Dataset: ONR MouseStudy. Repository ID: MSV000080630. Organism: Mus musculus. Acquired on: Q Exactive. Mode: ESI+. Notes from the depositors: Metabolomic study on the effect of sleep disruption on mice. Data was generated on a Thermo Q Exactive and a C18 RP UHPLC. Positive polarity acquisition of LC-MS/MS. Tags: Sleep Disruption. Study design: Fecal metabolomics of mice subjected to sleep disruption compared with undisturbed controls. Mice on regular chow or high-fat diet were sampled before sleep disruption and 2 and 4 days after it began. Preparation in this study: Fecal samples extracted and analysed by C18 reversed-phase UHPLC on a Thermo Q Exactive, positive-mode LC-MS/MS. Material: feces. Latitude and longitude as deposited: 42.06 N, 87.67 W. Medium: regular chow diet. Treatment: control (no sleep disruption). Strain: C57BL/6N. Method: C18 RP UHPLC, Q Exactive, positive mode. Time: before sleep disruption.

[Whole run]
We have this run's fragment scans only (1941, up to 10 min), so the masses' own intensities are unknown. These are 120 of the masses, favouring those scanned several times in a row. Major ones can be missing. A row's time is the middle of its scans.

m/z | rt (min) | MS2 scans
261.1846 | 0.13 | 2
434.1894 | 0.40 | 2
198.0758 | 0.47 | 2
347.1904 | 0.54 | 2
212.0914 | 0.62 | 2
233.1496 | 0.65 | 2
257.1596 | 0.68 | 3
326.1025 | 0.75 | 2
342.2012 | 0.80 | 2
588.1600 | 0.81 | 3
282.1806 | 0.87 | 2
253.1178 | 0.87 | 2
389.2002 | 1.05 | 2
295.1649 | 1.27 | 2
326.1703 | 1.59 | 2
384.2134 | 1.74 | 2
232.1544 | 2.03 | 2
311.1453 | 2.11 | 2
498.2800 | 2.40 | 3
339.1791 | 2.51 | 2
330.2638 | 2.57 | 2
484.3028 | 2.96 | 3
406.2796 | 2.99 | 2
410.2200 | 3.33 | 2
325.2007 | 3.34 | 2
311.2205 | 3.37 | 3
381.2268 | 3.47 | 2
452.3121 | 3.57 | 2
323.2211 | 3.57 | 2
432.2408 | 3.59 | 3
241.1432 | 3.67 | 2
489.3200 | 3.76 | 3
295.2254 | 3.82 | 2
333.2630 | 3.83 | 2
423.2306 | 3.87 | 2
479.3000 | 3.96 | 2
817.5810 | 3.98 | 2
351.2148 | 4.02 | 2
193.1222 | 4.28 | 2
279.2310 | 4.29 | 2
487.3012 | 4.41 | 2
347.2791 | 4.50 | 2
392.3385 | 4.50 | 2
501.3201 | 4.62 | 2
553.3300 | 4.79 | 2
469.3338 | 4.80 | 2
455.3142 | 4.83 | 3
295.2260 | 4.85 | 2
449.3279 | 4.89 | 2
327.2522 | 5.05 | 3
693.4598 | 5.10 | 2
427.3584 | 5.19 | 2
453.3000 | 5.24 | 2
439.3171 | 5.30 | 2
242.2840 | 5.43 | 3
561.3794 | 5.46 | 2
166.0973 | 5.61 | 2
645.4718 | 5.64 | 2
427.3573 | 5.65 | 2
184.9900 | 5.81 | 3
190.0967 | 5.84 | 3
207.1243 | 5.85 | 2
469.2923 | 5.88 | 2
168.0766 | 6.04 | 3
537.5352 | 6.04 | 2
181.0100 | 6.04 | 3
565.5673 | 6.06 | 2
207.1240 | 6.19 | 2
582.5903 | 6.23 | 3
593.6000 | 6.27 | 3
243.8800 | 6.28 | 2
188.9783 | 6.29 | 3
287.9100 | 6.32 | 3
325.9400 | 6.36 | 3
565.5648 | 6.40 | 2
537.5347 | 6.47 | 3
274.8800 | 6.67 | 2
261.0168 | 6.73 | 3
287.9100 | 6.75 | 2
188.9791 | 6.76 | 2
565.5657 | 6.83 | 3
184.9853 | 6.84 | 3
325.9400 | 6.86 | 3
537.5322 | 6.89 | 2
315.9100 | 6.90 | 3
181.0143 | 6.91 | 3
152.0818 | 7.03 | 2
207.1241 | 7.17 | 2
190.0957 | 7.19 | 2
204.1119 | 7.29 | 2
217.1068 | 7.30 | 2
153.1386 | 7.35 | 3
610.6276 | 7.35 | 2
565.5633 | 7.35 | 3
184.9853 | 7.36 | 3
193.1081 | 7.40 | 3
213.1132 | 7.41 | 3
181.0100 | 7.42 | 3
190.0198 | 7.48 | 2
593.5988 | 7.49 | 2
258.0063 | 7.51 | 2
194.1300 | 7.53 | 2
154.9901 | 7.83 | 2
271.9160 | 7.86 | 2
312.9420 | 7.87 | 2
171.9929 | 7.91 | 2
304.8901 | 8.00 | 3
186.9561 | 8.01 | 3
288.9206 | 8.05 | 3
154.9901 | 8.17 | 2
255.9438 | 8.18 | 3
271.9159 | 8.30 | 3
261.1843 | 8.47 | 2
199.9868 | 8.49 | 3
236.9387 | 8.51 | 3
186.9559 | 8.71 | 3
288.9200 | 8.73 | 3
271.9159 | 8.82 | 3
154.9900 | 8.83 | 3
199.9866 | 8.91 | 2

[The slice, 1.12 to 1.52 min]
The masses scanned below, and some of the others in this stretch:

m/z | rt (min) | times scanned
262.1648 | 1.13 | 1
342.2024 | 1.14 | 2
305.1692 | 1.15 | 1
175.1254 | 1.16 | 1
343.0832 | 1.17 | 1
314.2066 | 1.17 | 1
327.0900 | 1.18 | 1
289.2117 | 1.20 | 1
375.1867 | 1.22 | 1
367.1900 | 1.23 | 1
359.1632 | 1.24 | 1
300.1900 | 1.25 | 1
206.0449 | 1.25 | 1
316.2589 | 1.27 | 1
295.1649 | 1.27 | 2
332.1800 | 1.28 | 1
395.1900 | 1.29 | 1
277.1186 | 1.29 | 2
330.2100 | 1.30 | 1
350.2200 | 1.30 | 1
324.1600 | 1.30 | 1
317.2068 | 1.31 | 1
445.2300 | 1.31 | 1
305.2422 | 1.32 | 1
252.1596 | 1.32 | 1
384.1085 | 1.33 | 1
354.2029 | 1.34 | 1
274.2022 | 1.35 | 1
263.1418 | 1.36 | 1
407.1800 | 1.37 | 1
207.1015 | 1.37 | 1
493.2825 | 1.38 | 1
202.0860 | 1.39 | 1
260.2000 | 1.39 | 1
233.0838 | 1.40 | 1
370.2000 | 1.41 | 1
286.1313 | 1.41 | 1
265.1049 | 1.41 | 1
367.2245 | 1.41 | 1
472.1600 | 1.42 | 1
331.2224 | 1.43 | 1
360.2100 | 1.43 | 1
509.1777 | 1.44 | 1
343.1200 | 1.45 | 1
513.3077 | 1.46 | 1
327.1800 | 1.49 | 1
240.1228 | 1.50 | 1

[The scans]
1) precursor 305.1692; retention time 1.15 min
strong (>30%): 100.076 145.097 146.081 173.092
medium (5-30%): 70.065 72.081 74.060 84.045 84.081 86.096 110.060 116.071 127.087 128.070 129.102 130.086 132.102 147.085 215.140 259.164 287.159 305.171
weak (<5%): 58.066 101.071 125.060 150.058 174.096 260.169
C13H25N2O6+; most likely C13H24N2O6 as [M+H]+. No structure assigned. A better scan would help confirm this.
Peak formulas, by exact mass:
  58.066 = C3H8N+
  70.065 = C4H8N+
  72.081 = C4H10N+
  74.060 = C3H8NO+
  84.045 = C4H6NO+
  84.081 = C5H10N+
  86.096 = C5H12N+
  100.076 = C5H10NO+
  101.071 = C4H9N2O+
  110.060 = C6H8NO+
  116.071 = C5H10NO2+
  125.060 = C7H9O2+
  127.087 = C6H11N2O+
  128.070 = C6H10NO2+
  129.102 = C6H13N2O+
  130.086 = C6H12NO2+
  132.102 = C6H14NO2+
  145.097 = C6H13N2O2+
  146.081 = C6H12NO3+
  173.092 = C7H13N2O3+
  215.140 = C10H19N2O3+ loss of C3H6O3
  259.164 = C12H23N2O4+ loss of CH2O2
  287.159 = C13H23N2O5+ loss of H2O
  305.171 = precursor

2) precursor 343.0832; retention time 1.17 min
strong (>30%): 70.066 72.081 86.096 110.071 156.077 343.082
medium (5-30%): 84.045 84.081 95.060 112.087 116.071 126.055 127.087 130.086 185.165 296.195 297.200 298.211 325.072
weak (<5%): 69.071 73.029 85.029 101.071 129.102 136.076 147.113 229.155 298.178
Precursor loses H2O to 325.072. Low-mass fragments fit 116.071 C5H10NO2+, 101.071 C4H9N2O+, 95.060 C5H7N2+, 86.096 C5H12N+, 85.029 C4H5O2+, 84.081 C5H10N+, 84.045 C4H6NO+, 73.029 C3H5O2+, 72.081 C4H10N+, 70.066 C4H8N+, 69.071 C5H9+. Commonly read as 86.096 (leucine or isoleucine immonium), 84.081 (lysine or pipecolate immonium), 84.045 (glutamate or glutamine fragment), though other structures fit. Formula: undetermined. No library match.

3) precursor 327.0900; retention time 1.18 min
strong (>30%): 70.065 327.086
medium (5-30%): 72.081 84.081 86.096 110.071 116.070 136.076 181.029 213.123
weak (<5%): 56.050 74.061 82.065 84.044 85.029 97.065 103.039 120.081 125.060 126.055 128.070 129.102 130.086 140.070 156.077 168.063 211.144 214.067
Low-mass fragments fit 120.081 C8H10N+, 116.070 C5H10NO2+, 103.039 C4H7O3+, 86.096 C5H12N+, 85.029 C4H5O2+, 84.081 C5H10N+, 84.044 C4H6NO+, 82.065 C5H8N+, 74.061 C3H8NO+, 72.081 C4H10N+, 70.065 C4H8N+, 56.050 C3H6N+. Commonly read as 86.096 (leucine or isoleucine immonium), 84.081 (lysine or pipecolate immonium), 70.065 (proline immonium), though other structures fit. Formula candidates: C16H15N4O2S+, score 0.41. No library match.

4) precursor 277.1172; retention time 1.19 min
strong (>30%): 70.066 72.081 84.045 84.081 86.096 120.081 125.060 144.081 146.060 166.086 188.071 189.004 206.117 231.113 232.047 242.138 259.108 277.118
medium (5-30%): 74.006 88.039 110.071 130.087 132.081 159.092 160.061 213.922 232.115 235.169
C14H17N2O4+; most likely C14H16N2O4 as [M+H]+. No structure assigned.
Peak formulas, by exact mass:
  70.066 = C4H8N+
  72.081 = C4H10N+
  84.045 = C4H6NO+
  84.081 = C5H10N+
  86.096 = C5H12N+
  88.039 = C3H6NO2+
  120.081 = C8H10N+
  125.060 = C7H9O2+
  130.087 = C6H12NO2+
  132.081 = C9H10N+
  144.081 = C10H10N+
  146.060 = C9H8NO+
  159.092 = C10H11N2+
  160.061 = C6H10NO4+
  166.086 = C9H12NO2+
  188.071 = C11H10NO2+ loss of C3H7NO2
  206.117 = C12H16NO2+ loss of C2HNO2
  231.113 = C13H15N2O2+ loss of CH2O2
  259.108 = C14H15N2O3+ loss of H2O
  277.118 = precursor

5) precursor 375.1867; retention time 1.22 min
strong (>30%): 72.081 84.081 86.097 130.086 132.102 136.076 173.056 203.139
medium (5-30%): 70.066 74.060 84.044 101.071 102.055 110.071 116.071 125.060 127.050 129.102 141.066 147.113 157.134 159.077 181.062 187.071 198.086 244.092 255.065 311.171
C15H27N4O7+; most likely C15H26N4O7 as [M+H]+. No structure assigned.
Peak formulas, by exact mass:
  70.066 = C4H8N+
  72.081 = C4H10N+
  74.060 = C3H8NO+
  84.044 = C4H6NO+
  84.081 = C5H10N+
  86.097 = C5H12N+
  101.071 = C4H9N2O+
  102.055 = C4H8NO2+
  110.071 = C5H8N3+
  116.071 = C5H10NO2+
  125.060 = C7H9O2+
  127.050 = C5H7N2O2+
  129.102 = C6H13N2O+
  130.086 = C6H12NO2+
  132.102 = C6H14NO2+
  136.076 = C8H10NO+
  141.066 = C6H9N2O2+
  147.113 = C6H15N2O2+
  157.134 = C8H17N2O+
  159.077 = C6H11N2O3+
  173.056 = C6H9N2O4+
  181.062 = C8H9N2O3+
  187.071 = C7H11N2O4+
  198.086 = C8H12N3O3+
  203.139 = C9H19N2O3+
  244.092 = C9H14N3O5+
  311.171 = C14H23N4O4+ loss of CH2O2 + H2O

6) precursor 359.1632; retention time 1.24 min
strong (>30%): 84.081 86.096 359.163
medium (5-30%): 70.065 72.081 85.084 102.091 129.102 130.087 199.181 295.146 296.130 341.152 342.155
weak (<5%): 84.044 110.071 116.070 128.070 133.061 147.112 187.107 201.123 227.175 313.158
C16H27N2O5S+; most likely C16H26N2O5S as [M+H]+. No structure assigned.
Peak formulas, by exact mass:
  70.065 = C4H8N+
  72.081 = C4H10N+
  84.081 = C5H10N+
  86.096 = C5H12N+
  102.091 = C5H12NO+
  116.070 = C5H10NO2+
  128.070 = C6H10NO2+
  129.102 = C6H13N2O+
  130.087 = C6H12NO2+
  199.181 = C11H23N2O+
  295.146 = C15H23N2O2S+ loss of CH2O2 + H2O
  296.130 = C15H22NO3S+ loss of CH5NO2
  341.152 = C16H25N2O4S+ loss of H2O
  359.163 = precursor

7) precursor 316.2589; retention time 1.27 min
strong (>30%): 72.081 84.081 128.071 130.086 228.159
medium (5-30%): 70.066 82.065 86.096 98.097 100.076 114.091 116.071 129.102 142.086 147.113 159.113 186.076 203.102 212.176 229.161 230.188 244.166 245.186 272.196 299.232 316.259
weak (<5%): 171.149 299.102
C16H34N3O3+; most likely C16H33N3O3 as [M+H]+. No structure assigned.
Peak formulas, by exact mass:
  70.066 = C4H8N+
  72.081 = C4H10N+
  82.065 = C5H8N+
  84.081 = C5H10N+
  86.096 = C5H12N+
  98.097 = C6H12N+
  100.076 = C5H10NO+
  114.091 = C6H12NO+
  116.071 = C5H10NO2+
  128.071 = C6H10NO2+
  129.102 = C6H13N2O+
  130.086 = C6H12NO2+
  142.086 = C7H12NO2+
  147.113 = C6H15N2O2+
  159.113 = C7H15N2O2+
  212.176 = C11H22N3O+
  228.159 = C12H22NO3+ loss of C4H12N2
  244.166 = C11H22N3O3+ loss of C5H12
  245.186 = C12H25N2O3+ loss of C4H9N
  272.196 = C13H26N3O3+ loss of C3H8
  299.232 = C16H31N2O3+ loss of NH3
  316.259 = precursor

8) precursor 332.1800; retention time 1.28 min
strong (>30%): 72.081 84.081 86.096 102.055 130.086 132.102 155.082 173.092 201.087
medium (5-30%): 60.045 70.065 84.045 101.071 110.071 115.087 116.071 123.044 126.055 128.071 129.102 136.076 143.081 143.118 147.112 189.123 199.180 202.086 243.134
C14H26N3O6+; most likely C14H25N3O6 as [M+H]+. No structure assigned.
Peak formulas, by exact mass:
  60.045 = C2H6NO+
  70.065 = C4H8N+
  72.081 = C4H10N+
  84.045 = C4H6NO+
  84.081 = C5H10N+
  86.096 = C5H12N+
  101.071 = C4H9N2O+
  102.055 = C4H8NO2+
  110.071 = C5H8N3+
  115.087 = C5H11N2O+
  116.071 = C5H10NO2+
  123.044 = C7H7O2+
  126.055 = C6H8NO2+
  128.071 = C6H10NO2+
  129.102 = C6H13N2O+
  130.086 = C6H12NO2+
  132.102 = C6H14NO2+
  136.076 = C8H10NO+
  143.081 = C6H11N2O2+
  143.118 = C7H15N2O+
  147.112 = C6H15N2O2+
  155.082 = C7H11N2O2+
  173.092 = C7H13N2O3+
  189.123 = C8H17N2O3+
  199.180 = C11H23N2O+
  201.087 = C8H13N2O4+
  202.086 = C12H12NO2+
  243.134 = C11H19N2O4+ loss of C3H7NO2
Chance of each structure for C14H25N3O6 [M+H]+:
  Glu-Ala-Leu, CC(C)CC(NC(=O)C(C)NC(=O)C(N)CCC(=O)O)C(=O)O (0.17)
  Glu-Ala-Ile, CCC(C)C(NC(=O)C(C)NC(=O)C(N)CCC(=O)O)C(=O)O (0.12)
  other (0.71)

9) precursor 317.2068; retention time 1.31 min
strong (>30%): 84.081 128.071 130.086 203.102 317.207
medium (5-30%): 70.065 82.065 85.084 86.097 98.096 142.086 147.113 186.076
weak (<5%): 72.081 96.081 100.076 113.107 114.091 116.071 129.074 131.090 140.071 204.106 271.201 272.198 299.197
C15H29N2O5+; most likely C15H28N2O5 as [M+H]+. No structure assigned.
Peak formulas, by exact mass:
  70.065 = C4H8N+
  72.081 = C4H10N+
  82.065 = C5H8N+
  84.081 = C5H10N+
  86.097 = C5H12N+
  98.096 = C6H12N+
  128.071 = C6H10NO2+
  130.086 = C6H12NO2+
  142.086 = C7H12NO2+
  147.113 = C6H15N2O2+
  186.076 = C8H12NO4+
  203.102 = C8H15N2O4+
  317.207 = precursor

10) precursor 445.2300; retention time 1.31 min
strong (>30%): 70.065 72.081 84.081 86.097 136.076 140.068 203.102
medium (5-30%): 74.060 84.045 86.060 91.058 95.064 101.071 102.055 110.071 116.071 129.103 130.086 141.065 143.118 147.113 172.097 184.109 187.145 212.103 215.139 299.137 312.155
Low-mass fragments fit 116.071 C5H10NO2+, 102.055 C4H8NO2+, 101.071 C4H9N2O+, 86.097 C5H12N+, 86.060 C4H8NO+, 84.081 C5H10N+, 84.045 C4H6NO+, 74.060 C3H8NO+, 72.081 C4H10N+, 70.065 C4H8N+. Commonly read as 86.097 (leucine or isoleucine immonium), 84.081 (lysine or pipecolate immonium), 84.045 (glutamate or glutamine fragment), though other structures fit. Formula: undetermined. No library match.

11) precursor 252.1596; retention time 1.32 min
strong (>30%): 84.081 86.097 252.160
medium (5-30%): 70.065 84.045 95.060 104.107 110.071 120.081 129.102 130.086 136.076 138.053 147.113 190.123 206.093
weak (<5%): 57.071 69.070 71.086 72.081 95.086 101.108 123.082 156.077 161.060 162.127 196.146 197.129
Tentative composition C14H22NO3+.
Peak formulas, by exact mass:
  57.071 = C4H9+
  69.070 = C5H9+
  70.065 = C4H8N+
  71.086 = C5H11+
  72.081 = C4H10N+
  84.045 = C4H6NO+
  84.081 = C5H10N+
  86.097 = C5H12N+
  95.086 = C7H11+
  104.107 = C5H14NO+
  120.081 = C8H10N+
  130.086 = C6H12NO2+
  136.076 = C8H10NO+
  162.127 = C11H16N+ loss of C3H6O3
  190.123 = C12H16NO+ loss of C2H6O2
  252.160 = precursor

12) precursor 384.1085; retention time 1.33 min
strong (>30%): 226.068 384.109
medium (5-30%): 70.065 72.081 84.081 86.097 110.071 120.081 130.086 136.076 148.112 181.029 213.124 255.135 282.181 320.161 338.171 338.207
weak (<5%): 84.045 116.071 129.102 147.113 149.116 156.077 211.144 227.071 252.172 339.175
Precursor loses C8H13NO5 to 181.029. Low-mass fragments fit 148.112 C10H14N+, 120.081 C8H10N+, 116.071 C5H10NO2+, 86.097 C5H12N+, 84.081 C5H10N+, 84.045 C4H6NO+, 72.081 C4H10N+, 70.065 C4H8N+. Commonly read as 120.081 (phenylalanine immonium), 86.097 (leucine or isoleucine immonium), 84.081 (lysine or pipecolate immonium), though other structures fit. Formula: undetermined. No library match.

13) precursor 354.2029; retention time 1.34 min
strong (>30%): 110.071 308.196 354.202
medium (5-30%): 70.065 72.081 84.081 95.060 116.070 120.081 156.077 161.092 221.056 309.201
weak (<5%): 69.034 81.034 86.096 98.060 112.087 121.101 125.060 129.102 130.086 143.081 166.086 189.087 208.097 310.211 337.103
C17H28N3O5+; most likely C17H27N3O5 as [M+H]+. No structure assigned.
Peak formulas, by exact mass:
  69.034 = C4H5O+
  70.065 = C4H8N+
  72.081 = C4H10N+
  81.034 = C5H5O+
  84.081 = C5H10N+
  86.096 = C5H12N+
  95.060 = C5H7N2+
  98.060 = C5H8NO+
  110.071 = C5H8N3+
  112.087 = C5H10N3+
  116.070 = C5H10NO2+
  120.081 = C8H10N+
  125.060 = C7H9O2+
  129.102 = C6H13N2O+
  130.086 = C6H12NO2+
  143.081 = C6H11N2O2+
  156.077 = C6H10N3O2+
  161.092 = C6H13N2O3+
  166.086 = C9H12NO2+
  189.087 = C7H13N2O4+
  208.097 = C11H14NO3+
  308.196 = C16H26N3O3+ loss of CH2O2
  310.211 = C16H28N3O3+ loss of CO2
  354.202 = precursor
Chance of each structure for C17H27N3O5 [M+H]+:
  O=C(O)CCCCCCCCCC(=O)NC(Cc1cnc[nH]1)C(=O)O (in silico) (0.18)
  CCCCCC1OC(O)CC1n1cnc(CC(NC(C)=O)C(=O)O)c1 (0.03)
  other (0.79)

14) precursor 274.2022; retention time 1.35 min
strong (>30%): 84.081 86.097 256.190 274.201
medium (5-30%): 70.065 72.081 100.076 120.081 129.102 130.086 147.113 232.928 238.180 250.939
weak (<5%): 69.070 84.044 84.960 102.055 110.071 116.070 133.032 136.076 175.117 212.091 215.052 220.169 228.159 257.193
C14H28NO4+; most likely C14H27NO4 as [M+H]+. No structure assigned.
Peak formulas, by exact mass:
  69.070 = C5H9+
  70.065 = C4H8N+
  72.081 = C4H10N+
  84.044 = C4H6NO+
  84.081 = C5H10N+
  86.097 = C5H12N+
  100.076 = C5H10NO+
  102.055 = C4H8NO2+
  116.070 = C5H10NO2+
  120.081 = C8H10N+
  130.086 = C6H12NO2+
  136.076 = C8H10NO+
  220.169 = C14H22NO+ loss of 3 H2O
  228.159 = C12H22NO3+ loss of C2H6O
  238.180 = C14H24NO2+ loss of 2 H2O
  256.190 = C14H26NO3+ loss of H2O
  274.201 = precursor
Chance of each structure for C14H27NO4 [M+H]+:
  CC1NC(CCCCCC(O)CC(=O)O)CCC1O (in silico) (0.09)
  2-(nonylamino)pentanedioic acid, CCCCCCCCCNC(CCC(=O)O)C(=O)O (0.04)
  other (0.87)

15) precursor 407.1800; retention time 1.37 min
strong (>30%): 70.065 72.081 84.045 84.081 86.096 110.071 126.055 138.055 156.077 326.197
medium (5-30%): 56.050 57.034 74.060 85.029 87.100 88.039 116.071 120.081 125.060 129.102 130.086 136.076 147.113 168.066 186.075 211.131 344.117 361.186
Low-mass fragments fit 120.081 C8H10N+, 116.071 C5H10NO2+, 88.039 C3H6NO2+, 86.096 C5H12N+, 85.029 C4H5O2+, 84.081 C5H10N+, 84.045 C4H6NO+, 74.060 C3H8NO+, 72.081 C4H10N+, 70.065 C4H8N+, 57.034 C3H5O+, 56.050 C3H6N+. Commonly read as 86.096 (leucine or isoleucine immonium), 84.081 (lysine or pipecolate immonium), 84.045 (glutamate or glutamine fragment), though other structures fit. Formula candidates: C20H27N2O7+, score 0.31. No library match.

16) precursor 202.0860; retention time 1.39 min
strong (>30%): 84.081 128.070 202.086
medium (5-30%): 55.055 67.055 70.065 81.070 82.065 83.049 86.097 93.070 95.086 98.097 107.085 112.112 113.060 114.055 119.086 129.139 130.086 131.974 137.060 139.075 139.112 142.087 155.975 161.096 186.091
Formula candidates: C12H12NO2+, score 0.73. If C12H12NO2+: assigned product ions: 137.060 C8H9O2+, 119.086 C9H11+, 114.055 C5H8NO2+, 113.060 C6H9O2+, 93.070 C7H9+, 83.049 C5H7O+, 82.065 C5H8N+, 81.070 C6H9+, 70.065 C4H8N+, 67.055 C5H7+, 55.055 C4H7+. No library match.

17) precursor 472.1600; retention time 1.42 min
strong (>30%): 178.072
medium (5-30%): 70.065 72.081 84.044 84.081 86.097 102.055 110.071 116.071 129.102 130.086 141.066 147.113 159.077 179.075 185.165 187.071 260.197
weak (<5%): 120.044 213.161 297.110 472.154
Tentatively 10-Formyldihydrofolate, Nc1nc2c(c(=O)[nH]1)N=C(CN(C=O)c1ccc(C(=O)NC(CCC(=O)O)C(=O)O)cc1)CN2 (C20H21N7O7, [M+H]+).
Peak formulas, by exact mass:
  70.065 = C4H8N+
  72.081 = C4H10N+
  84.044 = C4H6NO+
  84.081 = C5H10N+
  86.097 = C5H12N+
  102.055 = C4H8NO2+
  110.071 = C5H8N3+
  116.071 = C5H10NO2+
  129.102 = C6H13N2O+
  130.086 = C6H12NO2+
  141.066 = C6H9N2O2+
  147.113 = C6H15N2O2+
  159.077 = C6H11N2O3+
  187.071 = C7H11N2O4+
  472.154 = precursor
Chance of each structure for C20H21N7O7 [M+H]+:
  10-Formyldihydrofolate, Nc1nc2c(c(=O)[nH]1)N=C(CN(C=O)c1ccc(C(=O)NC(CCC(=O)O)C(=O)O)cc1)CN2 (0.65)
  Nc1nc2c(c(=O)[nH]1)N=C(CNc1ccc(C(=O)NC(CCC(=O)OC=O)C(=O)O)cc1)CN2 (0.07)
  Nc1nc2c(c(=O)[nH]1)N(C=O)C(CNc1ccc(C(=O)NC(CCC(=O)O)C(=O)O)cc1)C=N2 (0.05)
  Nc1nc2c(c(=O)[nH]1)N=C(CNc1ccc(C(=O)N(C=O)C(CCC(=O)O)C(=O)O)cc1)CN2 (0.04)
  other (0.19)

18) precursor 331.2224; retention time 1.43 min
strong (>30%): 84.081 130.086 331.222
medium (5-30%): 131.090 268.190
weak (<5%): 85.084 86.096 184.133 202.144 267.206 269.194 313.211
C16H31N2O5+; most likely C16H30N2O5 as [M+H]+. No structure assigned.
Peak formulas, by exact mass:
  84.081 = C5H10N+
  86.096 = C5H12N+
  130.086 = C6H12NO2+
  184.133 = C10H18NO2+
  268.190 = C15H26NO3+ loss of CH5NO2
  331.222 = precursor
Chance of each structure for C16H30N2O5 [M+H]+:
  NC(CCCCNC(=O)CCCCCCCCC(=O)O)C(=O)O (in silico) (0.12)
  NCCCCC(NC(=O)CCCCCCCCC(=O)O)C(=O)O (in silico) (0.07)
  other (0.81)

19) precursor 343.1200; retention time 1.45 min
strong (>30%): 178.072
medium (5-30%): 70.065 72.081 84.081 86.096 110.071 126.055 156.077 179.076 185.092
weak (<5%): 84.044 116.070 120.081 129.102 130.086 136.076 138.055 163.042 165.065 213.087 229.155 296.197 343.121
Low-mass fragments fit 86.096 C5H12N+, 84.081 C5H10N+, 72.081 C4H10N+, 70.065 C4H8N+. Commonly read as 70.065 (proline immonium), though other structures fit. Formula: undetermined. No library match.

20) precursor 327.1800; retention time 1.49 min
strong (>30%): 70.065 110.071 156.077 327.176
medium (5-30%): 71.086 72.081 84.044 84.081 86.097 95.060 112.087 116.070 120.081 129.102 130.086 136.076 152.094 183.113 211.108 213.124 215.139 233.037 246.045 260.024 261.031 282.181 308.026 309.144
Low-mass fragments fit 120.081 C8H10N+, 116.070 C5H10NO2+, 95.060 C5H7N2+, 86.097 C5H12N+, 84.081 C5H10N+, 84.044 C4H6NO+, 72.081 C4H10N+, 71.086 C5H11+, 70.065 C4H8N+. Commonly read as 86.097 (leucine or isoleucine immonium), 84.081 (lysine or pipecolate immonium), 70.065 (proline immonium), though other structures fit. Formula: undetermined. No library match.

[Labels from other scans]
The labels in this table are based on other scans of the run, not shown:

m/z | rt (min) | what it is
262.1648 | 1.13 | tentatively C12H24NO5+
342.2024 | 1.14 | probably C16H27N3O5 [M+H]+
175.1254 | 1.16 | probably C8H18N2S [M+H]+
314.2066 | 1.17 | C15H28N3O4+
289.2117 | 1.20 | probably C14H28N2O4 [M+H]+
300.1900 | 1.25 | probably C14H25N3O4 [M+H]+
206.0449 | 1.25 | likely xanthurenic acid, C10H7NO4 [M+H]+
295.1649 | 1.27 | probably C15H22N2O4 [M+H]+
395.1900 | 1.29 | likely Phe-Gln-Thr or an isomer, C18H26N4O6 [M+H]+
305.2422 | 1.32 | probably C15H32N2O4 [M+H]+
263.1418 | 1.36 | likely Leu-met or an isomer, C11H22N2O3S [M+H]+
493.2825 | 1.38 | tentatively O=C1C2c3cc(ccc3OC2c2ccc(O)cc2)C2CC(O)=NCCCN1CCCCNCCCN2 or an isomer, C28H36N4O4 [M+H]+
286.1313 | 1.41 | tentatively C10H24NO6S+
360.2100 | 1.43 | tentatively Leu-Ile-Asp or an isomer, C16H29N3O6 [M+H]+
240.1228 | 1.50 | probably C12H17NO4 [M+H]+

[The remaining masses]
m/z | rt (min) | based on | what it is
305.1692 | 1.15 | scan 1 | probably C13H24N2O6 [M+H]+
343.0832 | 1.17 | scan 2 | not assigned
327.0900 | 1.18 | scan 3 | not assigned
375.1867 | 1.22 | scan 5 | probably C15H26N4O7 [M+H]+
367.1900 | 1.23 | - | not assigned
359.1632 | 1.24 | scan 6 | probably C16H26N2O5S [M+H]+
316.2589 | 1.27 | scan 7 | probably C16H33N3O3 [M+H]+
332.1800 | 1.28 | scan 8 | probably C14H25N3O6 [M+H]+
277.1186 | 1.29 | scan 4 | probably C14H16N2O4 [M+H]+
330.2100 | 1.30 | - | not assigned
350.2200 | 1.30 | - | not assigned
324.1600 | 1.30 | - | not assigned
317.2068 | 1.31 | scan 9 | probably C15H28N2O5 [M+H]+
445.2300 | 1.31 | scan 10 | not assigned
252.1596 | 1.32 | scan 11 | tentatively C14H22NO3+
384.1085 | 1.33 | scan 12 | not assigned
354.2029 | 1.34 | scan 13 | probably C17H27N3O5 [M+H]+
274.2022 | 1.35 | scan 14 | probably C14H27NO4 [M+H]+
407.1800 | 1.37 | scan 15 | not assigned
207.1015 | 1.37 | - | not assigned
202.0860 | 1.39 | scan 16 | not assigned
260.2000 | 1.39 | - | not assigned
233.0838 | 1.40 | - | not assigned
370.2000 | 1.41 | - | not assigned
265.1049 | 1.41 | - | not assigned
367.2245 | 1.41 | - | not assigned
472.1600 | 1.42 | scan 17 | tentatively 10-Formyldihydrofolate, C20H21N7O7 [M+H]+
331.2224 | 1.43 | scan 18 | probably C16H30N2O5 [M+H]+
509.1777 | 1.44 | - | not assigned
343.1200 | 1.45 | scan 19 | not assigned
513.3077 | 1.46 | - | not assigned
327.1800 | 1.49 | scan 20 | not assigned